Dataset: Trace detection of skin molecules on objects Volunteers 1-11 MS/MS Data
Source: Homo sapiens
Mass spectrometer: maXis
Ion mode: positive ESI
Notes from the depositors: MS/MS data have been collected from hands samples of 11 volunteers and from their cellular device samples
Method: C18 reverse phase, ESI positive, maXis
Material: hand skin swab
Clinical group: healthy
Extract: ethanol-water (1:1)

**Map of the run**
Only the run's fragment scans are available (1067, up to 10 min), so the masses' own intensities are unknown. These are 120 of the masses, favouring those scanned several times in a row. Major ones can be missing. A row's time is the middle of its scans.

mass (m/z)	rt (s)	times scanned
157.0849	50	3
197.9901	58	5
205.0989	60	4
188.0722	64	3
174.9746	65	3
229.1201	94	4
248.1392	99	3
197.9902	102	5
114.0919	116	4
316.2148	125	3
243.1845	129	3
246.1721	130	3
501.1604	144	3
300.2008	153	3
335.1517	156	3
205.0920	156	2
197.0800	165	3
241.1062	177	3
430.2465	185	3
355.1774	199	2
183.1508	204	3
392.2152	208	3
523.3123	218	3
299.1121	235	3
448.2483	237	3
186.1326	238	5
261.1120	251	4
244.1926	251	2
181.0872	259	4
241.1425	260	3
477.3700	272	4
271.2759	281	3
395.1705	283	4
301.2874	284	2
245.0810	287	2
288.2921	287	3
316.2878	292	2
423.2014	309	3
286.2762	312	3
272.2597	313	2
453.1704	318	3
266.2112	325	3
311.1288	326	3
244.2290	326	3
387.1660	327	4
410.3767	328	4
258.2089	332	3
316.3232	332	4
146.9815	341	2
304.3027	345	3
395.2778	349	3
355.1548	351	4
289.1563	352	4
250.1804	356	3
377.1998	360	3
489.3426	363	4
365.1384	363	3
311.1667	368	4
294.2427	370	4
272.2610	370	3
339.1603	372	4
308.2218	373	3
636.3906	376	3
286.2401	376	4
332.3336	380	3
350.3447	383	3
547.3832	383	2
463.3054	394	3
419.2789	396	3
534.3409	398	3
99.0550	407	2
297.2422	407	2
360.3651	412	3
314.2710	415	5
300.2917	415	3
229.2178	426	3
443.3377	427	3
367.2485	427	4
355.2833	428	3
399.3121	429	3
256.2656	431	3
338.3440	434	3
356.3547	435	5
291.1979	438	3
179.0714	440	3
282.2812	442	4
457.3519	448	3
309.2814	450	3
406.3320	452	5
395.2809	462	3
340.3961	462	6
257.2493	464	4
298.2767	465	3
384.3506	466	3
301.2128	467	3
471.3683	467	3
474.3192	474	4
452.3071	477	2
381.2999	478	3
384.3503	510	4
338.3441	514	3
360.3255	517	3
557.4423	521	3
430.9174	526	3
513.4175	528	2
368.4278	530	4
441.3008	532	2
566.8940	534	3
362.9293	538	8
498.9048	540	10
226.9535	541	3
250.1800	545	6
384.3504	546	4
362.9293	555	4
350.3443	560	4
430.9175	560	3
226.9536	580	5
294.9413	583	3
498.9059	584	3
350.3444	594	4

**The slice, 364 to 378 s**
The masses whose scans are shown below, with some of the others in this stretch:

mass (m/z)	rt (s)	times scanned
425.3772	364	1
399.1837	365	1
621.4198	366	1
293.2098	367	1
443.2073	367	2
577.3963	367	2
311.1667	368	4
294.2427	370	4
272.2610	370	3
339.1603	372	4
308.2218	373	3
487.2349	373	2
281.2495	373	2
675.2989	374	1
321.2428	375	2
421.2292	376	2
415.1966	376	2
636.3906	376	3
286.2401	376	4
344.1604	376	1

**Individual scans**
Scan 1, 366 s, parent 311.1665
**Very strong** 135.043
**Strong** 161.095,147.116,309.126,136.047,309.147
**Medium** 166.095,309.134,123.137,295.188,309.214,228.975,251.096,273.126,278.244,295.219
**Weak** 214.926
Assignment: Tentatively Avobenzone, COc1ccc(C(=O)CC(=O)c2ccc(C(C)(C)C)cc2)cc1 (C20H22O3, [M+H]+).

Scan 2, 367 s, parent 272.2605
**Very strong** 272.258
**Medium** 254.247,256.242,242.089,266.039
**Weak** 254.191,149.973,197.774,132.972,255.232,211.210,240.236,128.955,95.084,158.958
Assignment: Ion formula C16H34NO2+; adduct and structure open.

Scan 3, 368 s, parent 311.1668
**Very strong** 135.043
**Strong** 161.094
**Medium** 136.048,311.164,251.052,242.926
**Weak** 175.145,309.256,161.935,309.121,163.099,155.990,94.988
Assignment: [M+H]+ of C20H22O3; a weak lead is Avobenzone, COc1ccc(C(=O)CC(=O)c2ccc(C(C)(C)C)cc2)cc1 or something close to it. Class: Linear 1,3-diarylpropanoids. This scan alone may not settle the call.
Annotated peaks: 135.043: C8H7O2+ | 311.164: C20H23O3+ (precursor)
Structure candidates for C20H22O3 [M+H]+, most likely first: Avobenzone, COc1ccc(C(=O)CC(=O)c2ccc(C(C)(C)C)cc2)cc1 (0.36) | not listed (0.64)

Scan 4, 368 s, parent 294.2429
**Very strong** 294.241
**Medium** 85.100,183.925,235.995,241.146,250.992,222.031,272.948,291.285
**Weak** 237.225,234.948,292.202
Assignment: Ion formula C16H33NNaO2+; adduct and structure open. Another ion of the same compound would help confirm this.

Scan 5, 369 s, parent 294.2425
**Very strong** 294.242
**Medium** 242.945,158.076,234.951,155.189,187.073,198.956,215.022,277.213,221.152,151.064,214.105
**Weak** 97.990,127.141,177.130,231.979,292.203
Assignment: Best ion formula, uncertain: C16H33NNaO2+. Another ion of the same compound would help confirm this.

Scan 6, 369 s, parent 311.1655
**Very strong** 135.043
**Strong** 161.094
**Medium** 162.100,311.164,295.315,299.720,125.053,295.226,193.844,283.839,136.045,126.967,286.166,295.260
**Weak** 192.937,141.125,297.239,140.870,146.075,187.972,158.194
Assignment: Best ion formula, uncertain: C20H23O3+. Some main peaks are unassigned, so the spectrum may be mixed.

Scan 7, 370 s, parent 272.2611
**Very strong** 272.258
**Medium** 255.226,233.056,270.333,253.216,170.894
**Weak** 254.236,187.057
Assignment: Ion formula C16H34NO2+; adduct and structure open.

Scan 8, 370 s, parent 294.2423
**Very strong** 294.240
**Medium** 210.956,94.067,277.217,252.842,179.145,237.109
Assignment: Ion formula C16H33NNaO2+; adduct and structure open. Another ion of the same compound would help confirm this.

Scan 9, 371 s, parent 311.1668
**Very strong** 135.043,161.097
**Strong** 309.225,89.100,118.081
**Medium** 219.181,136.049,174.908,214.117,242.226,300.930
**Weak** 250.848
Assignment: [M+H]+ of C20H22O3; a weak lead is Avobenzone, COc1ccc(C(=O)CC(=O)c2ccc(C(C)(C)C)cc2)cc1 or something close to it.

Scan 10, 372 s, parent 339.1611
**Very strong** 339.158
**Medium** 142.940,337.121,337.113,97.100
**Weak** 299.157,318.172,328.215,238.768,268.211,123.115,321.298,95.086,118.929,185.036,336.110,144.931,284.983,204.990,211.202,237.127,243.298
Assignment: Fragments with one fitting formula: 97.100 C7H13+, 95.086 C7H11+.

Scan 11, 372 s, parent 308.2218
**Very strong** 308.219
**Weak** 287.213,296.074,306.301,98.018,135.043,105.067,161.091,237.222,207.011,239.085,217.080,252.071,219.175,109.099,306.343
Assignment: Ion formula C16H31NNaO3+; adduct and structure open. Another ion of the same compound would help confirm this.

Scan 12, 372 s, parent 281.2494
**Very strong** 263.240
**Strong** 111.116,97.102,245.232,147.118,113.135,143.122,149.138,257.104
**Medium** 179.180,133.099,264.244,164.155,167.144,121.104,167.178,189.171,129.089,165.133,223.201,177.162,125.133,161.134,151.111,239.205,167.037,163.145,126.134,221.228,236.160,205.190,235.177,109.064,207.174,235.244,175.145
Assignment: Ion formula C18H33O2+; adduct and structure open.

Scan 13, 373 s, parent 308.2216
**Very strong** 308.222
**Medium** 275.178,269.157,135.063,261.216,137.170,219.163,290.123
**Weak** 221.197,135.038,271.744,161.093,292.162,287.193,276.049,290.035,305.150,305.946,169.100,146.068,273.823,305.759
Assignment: Ion formula C16H31NNaO3+; adduct and structure open. Another ion of the same compound would help confirm this.

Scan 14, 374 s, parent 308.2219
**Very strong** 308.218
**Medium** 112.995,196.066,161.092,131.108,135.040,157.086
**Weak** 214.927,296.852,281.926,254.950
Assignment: Ion formula C16H31NNaO3+; adduct and structure open. Another ion of the same compound would help confirm this.

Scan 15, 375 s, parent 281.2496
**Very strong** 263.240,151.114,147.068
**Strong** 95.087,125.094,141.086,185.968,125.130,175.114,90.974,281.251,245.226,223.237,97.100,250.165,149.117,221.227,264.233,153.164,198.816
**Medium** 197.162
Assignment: Ion formula C18H33O2+; adduct and structure open. Some main peaks are unassigned, so the spectrum may be mixed.

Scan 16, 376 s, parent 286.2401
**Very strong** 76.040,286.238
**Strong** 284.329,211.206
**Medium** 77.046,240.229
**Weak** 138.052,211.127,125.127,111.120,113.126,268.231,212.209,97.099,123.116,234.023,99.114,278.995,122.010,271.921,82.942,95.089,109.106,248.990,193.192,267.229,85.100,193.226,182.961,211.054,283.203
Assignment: Likely Gly-C14:0, CCCCCCCCCCCCCC(=O)NCC(=O)O or a close isomer (C16H31NO3, [M+H]+). Class: Carboxylic acids and derivatives.
Annotated peaks: 76.040: C2H6NO2+ | 85.100: C6H13+ | 123.116: C9H15+ | 211.206: C14H27O+ | 286.238: C16H32NO3+ (precursor)
Structure candidates for C16H31NO3 [M+H]+, most likely first: Gly-C14:0, CCCCCCCCCCCCCC(=O)NCC(=O)O (0.32) | not listed (0.68)

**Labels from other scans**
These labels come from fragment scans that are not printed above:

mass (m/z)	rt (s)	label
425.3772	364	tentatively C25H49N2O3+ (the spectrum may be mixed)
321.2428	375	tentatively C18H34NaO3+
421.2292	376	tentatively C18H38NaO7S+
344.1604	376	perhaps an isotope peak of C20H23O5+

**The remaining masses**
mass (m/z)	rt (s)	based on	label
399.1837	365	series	probably an ethoxylated polymer, one of a series 44.026 Da apart in neutral mass
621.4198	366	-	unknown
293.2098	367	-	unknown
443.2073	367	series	probably an ethoxylated polymer, one of a series 44.026 Da apart in neutral mass
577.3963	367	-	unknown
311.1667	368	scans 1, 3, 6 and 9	tentatively Avobenzone, C20H22O3 [M+H]+
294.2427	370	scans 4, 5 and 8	probably C16H33NNaO2+
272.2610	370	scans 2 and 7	probably C16H34NO2+
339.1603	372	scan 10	unknown
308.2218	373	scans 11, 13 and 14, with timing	probably [M+Na]+ of the molecule that gives 286.2401 (likely Gly-C14:0 or an isomer)
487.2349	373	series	probably an ethoxylated polymer, one of a series 44.026 Da apart in neutral mass
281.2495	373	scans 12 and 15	probably C18H33O2+
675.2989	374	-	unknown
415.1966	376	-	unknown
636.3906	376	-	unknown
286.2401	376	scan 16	likely Gly-C14:0 or an isomer, C16H31NO3 [M+H]+

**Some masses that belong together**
- At 376 s, 2 masses probably come from one molecule, likely Gly-C14:0 or an isomer (C16H31NO3): 286.2401 [M+H]+ and 308.2218 [M+Na]+.